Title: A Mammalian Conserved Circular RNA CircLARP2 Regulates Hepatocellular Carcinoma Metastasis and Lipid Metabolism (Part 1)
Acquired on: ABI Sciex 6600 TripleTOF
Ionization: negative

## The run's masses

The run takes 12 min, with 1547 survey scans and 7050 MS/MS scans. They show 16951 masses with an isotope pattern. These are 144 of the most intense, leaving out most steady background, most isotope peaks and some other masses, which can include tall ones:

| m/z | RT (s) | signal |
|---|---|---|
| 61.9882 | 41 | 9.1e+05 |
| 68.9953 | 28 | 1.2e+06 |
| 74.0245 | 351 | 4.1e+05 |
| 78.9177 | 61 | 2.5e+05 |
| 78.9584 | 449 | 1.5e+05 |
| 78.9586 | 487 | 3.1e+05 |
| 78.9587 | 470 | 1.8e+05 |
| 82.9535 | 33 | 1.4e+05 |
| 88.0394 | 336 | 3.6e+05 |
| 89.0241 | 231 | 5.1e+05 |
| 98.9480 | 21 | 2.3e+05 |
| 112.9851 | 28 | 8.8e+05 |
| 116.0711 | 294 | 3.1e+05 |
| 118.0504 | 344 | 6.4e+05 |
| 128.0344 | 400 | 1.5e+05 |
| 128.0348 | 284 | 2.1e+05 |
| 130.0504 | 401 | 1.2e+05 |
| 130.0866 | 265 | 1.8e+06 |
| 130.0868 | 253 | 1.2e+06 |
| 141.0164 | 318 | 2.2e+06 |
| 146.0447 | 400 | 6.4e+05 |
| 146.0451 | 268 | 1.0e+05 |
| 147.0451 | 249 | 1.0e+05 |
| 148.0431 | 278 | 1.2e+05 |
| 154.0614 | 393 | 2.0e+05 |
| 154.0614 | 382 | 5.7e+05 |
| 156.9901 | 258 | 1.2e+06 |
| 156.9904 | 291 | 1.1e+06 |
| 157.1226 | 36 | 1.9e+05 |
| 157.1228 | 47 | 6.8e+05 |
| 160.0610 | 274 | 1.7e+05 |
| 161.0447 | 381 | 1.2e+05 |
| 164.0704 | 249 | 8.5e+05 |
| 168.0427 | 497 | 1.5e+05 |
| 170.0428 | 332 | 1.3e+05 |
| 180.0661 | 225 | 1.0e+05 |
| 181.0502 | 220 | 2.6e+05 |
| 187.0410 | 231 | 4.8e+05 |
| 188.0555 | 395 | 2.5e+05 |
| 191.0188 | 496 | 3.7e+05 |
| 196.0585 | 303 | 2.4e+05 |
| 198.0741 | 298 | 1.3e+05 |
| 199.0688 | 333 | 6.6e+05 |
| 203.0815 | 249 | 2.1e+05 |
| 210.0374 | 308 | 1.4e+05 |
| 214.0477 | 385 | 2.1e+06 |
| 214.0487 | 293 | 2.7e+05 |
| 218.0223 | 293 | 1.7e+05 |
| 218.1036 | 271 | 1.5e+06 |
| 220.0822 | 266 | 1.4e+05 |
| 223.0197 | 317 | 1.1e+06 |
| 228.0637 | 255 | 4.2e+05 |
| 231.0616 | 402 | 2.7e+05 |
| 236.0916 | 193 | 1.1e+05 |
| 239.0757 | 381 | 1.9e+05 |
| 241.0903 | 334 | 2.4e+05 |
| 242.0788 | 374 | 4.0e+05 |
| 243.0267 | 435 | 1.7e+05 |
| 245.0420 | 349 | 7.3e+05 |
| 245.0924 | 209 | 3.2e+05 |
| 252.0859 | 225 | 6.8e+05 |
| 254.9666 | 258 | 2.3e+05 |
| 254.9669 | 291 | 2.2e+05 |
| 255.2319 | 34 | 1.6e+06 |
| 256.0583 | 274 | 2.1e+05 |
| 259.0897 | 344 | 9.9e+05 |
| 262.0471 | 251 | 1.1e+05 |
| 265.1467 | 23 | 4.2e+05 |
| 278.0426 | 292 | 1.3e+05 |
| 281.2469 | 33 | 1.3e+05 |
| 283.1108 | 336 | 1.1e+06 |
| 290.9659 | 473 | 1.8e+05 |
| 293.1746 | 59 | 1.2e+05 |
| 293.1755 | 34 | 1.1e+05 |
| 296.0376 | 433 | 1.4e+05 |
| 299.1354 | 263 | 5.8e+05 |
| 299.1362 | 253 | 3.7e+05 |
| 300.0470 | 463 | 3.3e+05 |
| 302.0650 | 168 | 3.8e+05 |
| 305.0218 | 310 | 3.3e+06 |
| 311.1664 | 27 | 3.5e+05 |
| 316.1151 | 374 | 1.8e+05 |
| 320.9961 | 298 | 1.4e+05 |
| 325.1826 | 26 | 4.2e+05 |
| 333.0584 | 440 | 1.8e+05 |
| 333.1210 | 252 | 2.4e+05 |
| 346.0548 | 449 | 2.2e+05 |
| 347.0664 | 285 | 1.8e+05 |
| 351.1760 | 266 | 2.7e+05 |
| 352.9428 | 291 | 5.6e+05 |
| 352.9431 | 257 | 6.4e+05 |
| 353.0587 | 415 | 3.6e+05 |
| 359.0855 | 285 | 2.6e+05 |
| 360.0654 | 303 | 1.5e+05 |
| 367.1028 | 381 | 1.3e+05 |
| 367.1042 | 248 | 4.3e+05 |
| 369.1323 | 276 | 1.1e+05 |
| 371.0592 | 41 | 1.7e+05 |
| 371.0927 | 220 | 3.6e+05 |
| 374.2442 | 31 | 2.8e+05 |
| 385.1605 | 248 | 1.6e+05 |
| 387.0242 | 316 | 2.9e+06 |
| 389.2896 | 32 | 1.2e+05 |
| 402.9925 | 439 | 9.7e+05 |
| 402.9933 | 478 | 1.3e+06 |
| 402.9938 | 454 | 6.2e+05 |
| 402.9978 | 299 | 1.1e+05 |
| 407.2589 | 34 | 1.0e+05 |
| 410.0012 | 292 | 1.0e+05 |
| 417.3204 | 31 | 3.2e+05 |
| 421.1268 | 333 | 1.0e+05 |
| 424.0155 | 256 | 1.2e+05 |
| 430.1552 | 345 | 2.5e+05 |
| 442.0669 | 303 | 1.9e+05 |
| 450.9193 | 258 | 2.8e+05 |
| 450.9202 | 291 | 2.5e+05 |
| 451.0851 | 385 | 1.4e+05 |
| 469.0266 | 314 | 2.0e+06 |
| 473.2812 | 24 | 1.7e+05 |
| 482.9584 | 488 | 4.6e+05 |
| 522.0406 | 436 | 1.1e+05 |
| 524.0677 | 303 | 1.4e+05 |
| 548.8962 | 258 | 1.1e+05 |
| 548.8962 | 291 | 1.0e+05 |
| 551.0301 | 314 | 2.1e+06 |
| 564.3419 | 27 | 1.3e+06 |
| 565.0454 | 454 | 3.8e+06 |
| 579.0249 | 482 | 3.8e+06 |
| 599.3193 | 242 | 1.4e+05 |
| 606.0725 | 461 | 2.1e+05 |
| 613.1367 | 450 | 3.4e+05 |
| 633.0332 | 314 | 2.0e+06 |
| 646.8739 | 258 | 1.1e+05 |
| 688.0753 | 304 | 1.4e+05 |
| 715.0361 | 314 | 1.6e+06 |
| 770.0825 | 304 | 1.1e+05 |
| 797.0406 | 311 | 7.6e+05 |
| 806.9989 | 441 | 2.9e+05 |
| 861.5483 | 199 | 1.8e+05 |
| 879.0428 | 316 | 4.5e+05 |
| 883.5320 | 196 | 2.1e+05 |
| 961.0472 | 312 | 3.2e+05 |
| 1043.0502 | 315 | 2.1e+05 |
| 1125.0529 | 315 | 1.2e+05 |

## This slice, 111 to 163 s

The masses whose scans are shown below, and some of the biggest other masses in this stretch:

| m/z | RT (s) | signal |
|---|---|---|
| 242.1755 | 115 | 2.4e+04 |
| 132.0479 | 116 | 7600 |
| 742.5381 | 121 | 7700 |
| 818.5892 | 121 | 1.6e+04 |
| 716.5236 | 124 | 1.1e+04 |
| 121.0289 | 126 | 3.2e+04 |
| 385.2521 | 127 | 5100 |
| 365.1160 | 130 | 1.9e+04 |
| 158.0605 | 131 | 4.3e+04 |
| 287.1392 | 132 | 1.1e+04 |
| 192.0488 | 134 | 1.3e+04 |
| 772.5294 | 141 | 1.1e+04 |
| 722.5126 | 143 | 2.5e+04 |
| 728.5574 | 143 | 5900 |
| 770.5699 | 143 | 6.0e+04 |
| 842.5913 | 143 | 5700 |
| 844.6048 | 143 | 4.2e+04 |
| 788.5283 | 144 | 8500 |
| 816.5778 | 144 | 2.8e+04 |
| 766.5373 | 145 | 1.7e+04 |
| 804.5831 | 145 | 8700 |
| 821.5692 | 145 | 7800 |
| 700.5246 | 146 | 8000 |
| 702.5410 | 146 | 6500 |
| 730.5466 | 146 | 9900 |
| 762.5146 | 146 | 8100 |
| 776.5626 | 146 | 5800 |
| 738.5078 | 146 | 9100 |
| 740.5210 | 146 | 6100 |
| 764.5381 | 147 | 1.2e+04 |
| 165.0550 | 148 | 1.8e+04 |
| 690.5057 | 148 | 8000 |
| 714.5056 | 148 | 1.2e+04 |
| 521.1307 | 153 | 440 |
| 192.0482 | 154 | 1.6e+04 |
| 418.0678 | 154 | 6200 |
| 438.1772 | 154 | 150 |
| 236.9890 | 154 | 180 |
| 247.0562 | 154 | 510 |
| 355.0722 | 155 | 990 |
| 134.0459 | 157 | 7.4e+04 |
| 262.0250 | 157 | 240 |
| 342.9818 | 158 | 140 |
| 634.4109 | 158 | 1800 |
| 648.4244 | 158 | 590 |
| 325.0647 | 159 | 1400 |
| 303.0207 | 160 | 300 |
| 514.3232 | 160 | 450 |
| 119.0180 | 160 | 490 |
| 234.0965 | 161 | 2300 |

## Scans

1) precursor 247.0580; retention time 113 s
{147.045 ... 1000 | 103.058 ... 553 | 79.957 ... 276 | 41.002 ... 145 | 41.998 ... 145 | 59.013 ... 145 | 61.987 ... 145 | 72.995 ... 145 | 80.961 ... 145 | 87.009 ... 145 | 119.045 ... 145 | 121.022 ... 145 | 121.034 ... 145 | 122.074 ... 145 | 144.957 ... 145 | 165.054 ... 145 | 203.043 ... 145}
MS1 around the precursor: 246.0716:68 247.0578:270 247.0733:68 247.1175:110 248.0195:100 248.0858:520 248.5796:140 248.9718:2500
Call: Small ions: 87.009 C3H3O3-, 59.013 C2H3O2-, 41.002 C2HO-. No formula scored well. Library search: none. The spectrum may be mixed.

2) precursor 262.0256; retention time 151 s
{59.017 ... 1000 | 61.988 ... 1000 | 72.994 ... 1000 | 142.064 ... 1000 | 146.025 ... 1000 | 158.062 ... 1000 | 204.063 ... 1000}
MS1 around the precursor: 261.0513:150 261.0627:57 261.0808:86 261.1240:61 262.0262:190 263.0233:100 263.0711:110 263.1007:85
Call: Best ion formula, uncertain: C5H14NO7P2-. This scan alone may not settle the call. Some main peaks are unassigned, so the spectrum may be mixed. The spectrum may be mixed.

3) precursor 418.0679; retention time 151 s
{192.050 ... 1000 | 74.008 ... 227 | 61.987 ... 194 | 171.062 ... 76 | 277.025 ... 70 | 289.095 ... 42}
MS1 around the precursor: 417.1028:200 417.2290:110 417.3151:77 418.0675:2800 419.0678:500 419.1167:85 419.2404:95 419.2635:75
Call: Formula candidates: C16H15F3N3O5S-, score 0.36. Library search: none.

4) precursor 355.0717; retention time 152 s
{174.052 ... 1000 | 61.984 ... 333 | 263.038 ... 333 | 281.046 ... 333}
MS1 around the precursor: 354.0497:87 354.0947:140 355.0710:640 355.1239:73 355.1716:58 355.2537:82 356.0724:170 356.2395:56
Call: [M+Na-2H]- of C16H18N2O4S; probably Penicillin G, CC1(C)SC2C(NC(=O)Cc3ccccc3)C(=O)N2C1C(=O)O or a near isomer. Another ion of the same compound would help confirm this.

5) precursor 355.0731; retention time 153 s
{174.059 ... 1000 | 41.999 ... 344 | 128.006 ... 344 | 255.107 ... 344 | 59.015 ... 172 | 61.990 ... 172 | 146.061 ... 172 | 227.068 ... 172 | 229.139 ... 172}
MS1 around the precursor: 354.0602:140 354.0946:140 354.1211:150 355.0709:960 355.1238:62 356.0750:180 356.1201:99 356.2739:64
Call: Composition C16H16N2NaO4S-; not identified further. Likely class: Peptidomimetics. Another ion of the same compound would help confirm this.

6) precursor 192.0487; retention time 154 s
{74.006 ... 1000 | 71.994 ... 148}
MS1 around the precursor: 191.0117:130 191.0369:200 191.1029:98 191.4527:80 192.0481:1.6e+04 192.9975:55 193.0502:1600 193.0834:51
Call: Composition C10H10NOS-; not identified further. Likely class: Benzene and substituted derivatives.

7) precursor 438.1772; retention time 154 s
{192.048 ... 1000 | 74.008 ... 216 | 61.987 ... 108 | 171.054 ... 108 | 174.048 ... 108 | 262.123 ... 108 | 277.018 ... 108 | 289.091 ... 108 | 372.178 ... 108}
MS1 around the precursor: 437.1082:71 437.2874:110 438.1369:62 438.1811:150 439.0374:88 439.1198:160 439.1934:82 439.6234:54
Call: Formula candidates: C25H28NO4S-, score 0.13. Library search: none. The spectrum may be mixed.

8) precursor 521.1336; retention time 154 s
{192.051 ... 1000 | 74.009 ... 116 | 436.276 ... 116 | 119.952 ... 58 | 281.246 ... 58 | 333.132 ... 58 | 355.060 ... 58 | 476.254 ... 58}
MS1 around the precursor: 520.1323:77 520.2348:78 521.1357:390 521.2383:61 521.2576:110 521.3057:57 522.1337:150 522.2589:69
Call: Formula candidates: C22H25N4O9S-, score 0.11. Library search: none. The spectrum may be mixed.

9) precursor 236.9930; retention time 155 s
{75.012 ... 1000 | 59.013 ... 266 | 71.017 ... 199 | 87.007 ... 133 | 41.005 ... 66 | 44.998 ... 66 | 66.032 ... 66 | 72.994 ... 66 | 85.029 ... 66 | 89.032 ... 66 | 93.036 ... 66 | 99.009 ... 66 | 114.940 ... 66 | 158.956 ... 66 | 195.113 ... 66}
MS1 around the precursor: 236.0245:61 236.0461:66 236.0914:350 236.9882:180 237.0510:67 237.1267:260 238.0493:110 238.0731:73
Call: Small ions: 99.009 C4H3O3-, 72.994 C2HO3-, 59.013 C2H3O2-, 41.005 C2HO-. No formula scored well. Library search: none.

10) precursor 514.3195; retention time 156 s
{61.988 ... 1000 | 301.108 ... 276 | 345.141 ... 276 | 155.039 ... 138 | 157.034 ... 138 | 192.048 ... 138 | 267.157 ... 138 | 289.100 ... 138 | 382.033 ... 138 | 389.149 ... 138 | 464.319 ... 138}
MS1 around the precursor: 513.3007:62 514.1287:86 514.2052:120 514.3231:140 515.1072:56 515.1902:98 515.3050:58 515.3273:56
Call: Formula candidates: C27H48NO6S-, score 0.41. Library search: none. The spectrum may be mixed.

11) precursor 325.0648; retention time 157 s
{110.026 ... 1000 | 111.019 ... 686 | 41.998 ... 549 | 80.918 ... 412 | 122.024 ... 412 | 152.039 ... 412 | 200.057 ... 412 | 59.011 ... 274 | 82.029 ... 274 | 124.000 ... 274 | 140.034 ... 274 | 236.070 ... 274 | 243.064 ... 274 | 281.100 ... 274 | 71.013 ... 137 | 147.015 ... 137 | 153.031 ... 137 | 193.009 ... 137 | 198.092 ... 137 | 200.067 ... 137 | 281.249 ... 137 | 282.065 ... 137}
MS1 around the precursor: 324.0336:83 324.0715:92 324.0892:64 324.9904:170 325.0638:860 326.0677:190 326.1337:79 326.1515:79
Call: Small ions: 111.019 C4H3N2O2-, 71.013 C3H3O2-. No formula scored well. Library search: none.

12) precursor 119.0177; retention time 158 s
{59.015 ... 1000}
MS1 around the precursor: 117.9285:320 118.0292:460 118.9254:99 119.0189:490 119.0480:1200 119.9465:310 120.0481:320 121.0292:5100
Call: Composition C4H7O2S-; not identified further. This scan alone may not settle the call. Some main peaks are unassigned, so the spectrum may be mixed. The spectrum may be mixed.

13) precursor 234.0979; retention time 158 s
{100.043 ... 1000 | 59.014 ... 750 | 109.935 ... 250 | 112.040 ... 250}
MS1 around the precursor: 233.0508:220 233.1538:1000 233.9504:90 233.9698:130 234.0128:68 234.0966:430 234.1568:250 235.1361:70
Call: Best ion formula, uncertain: C9H16NO6-. The spectrum may be mixed.

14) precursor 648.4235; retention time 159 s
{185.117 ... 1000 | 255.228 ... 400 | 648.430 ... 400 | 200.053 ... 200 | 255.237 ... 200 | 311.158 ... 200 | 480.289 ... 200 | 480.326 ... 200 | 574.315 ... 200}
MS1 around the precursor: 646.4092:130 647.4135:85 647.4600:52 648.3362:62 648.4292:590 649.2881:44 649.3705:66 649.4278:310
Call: Best ion formula, uncertain: C33H63NO9P-.

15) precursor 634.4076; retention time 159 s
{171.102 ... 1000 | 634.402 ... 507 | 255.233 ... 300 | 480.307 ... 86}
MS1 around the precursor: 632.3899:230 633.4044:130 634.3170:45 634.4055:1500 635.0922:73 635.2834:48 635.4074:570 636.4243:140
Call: Ion C32H61NO9P-, likely [M-H]- of C32H62NO9P; structure open. Likely class: Glycerophospholipids.
Candidates for C32H62NO9P [M-H]-, with the chance of each: CCCCCCCCCCCCCCCC(=O)OCC(COP(=O)(O)OCCN(C)C)OC(=O)CCCCCCCC=O 0.15 | something else 0.85

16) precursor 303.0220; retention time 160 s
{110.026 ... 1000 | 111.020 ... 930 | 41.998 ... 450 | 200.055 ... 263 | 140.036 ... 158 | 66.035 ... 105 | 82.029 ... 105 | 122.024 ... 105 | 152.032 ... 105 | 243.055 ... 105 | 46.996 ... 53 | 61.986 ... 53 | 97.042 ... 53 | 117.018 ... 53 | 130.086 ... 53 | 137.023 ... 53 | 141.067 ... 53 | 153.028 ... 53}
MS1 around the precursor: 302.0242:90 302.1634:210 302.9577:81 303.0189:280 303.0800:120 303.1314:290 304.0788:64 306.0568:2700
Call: Small ions: 97.042 C4H5N2O-. Formula candidates: C9H11N4O4S2-, score 0.46. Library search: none.

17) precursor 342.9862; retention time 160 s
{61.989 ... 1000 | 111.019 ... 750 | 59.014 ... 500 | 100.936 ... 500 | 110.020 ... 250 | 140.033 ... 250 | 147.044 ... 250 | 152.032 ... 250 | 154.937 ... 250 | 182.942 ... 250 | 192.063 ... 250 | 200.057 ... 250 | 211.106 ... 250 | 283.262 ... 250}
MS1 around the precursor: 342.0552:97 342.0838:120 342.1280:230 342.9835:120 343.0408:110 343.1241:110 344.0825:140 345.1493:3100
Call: Small ions: 111.019 C4H3N2O2-, 59.014 C2H3O2-. No formula scored well. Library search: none. The spectrum may be mixed.

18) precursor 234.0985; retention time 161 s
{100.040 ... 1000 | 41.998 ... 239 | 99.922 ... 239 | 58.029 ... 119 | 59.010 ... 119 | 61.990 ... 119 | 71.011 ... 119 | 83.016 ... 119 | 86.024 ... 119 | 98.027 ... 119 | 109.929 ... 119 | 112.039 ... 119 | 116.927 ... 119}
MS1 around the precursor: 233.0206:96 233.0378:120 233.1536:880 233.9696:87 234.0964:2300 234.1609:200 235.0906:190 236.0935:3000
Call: Fragments: 112.039 C5H6NO2-, 100.040 C4H6NO2-, 86.024 C3H4NO2-, 58.029 C2H4NO-, 41.998 CNO-. Best ion formula, uncertain: C9H16NO6-.

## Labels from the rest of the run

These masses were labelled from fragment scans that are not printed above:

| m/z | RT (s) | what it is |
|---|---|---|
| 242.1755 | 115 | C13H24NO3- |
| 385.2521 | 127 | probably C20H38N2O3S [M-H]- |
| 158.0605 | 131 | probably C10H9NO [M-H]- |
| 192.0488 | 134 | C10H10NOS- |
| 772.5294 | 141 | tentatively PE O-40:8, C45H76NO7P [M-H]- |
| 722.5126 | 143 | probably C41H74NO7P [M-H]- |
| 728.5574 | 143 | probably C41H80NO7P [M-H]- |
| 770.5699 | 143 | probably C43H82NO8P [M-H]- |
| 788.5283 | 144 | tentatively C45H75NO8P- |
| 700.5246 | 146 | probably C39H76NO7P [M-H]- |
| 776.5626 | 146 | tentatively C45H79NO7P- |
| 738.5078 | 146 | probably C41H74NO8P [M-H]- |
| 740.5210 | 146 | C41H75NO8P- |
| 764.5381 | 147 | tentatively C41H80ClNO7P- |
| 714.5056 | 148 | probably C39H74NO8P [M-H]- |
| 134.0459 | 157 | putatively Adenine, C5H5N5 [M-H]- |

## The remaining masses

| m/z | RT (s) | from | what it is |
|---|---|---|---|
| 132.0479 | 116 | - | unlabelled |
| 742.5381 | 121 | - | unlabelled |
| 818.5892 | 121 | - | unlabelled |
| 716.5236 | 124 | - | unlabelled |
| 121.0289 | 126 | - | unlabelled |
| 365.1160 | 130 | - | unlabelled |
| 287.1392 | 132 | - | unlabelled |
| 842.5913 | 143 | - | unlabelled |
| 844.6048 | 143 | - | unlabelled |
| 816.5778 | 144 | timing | probably [M+HCOO]- of the molecule that gives 770.5699 (C43H82NO8P) |
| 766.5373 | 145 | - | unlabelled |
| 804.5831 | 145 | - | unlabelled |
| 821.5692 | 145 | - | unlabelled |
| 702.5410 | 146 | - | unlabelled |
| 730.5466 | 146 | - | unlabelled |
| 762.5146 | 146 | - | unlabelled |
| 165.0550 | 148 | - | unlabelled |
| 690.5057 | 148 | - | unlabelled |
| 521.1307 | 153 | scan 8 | unlabelled |
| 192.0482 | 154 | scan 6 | C10H10NOS- |
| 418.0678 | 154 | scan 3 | unlabelled |
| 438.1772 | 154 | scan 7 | unlabelled |
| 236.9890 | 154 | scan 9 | unlabelled |
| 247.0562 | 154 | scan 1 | unlabelled |
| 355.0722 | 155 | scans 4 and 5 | likely Penicillin G or an isomer, C16H18N2O4S [M+Na-2H]- |
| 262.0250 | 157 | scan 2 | tentatively C5H14NO7P2- (the spectrum may be mixed) |
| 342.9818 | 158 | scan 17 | unlabelled |
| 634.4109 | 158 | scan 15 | probably C32H62NO9P [M-H]- |
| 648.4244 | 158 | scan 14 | tentatively C33H63NO9P- |
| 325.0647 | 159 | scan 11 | unlabelled |
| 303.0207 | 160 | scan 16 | unlabelled |
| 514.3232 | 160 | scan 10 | unlabelled |
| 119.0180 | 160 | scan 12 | probably C4H7O2S- (the spectrum may be mixed) |
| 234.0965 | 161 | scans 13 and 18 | tentatively C9H16NO6- (the spectrum may be mixed) |

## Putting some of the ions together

- At 143 s, 2 masses probably come from one molecule, C43H82NO8P: 770.5699 [M-H]- and 816.5778 [M+HCOO]-.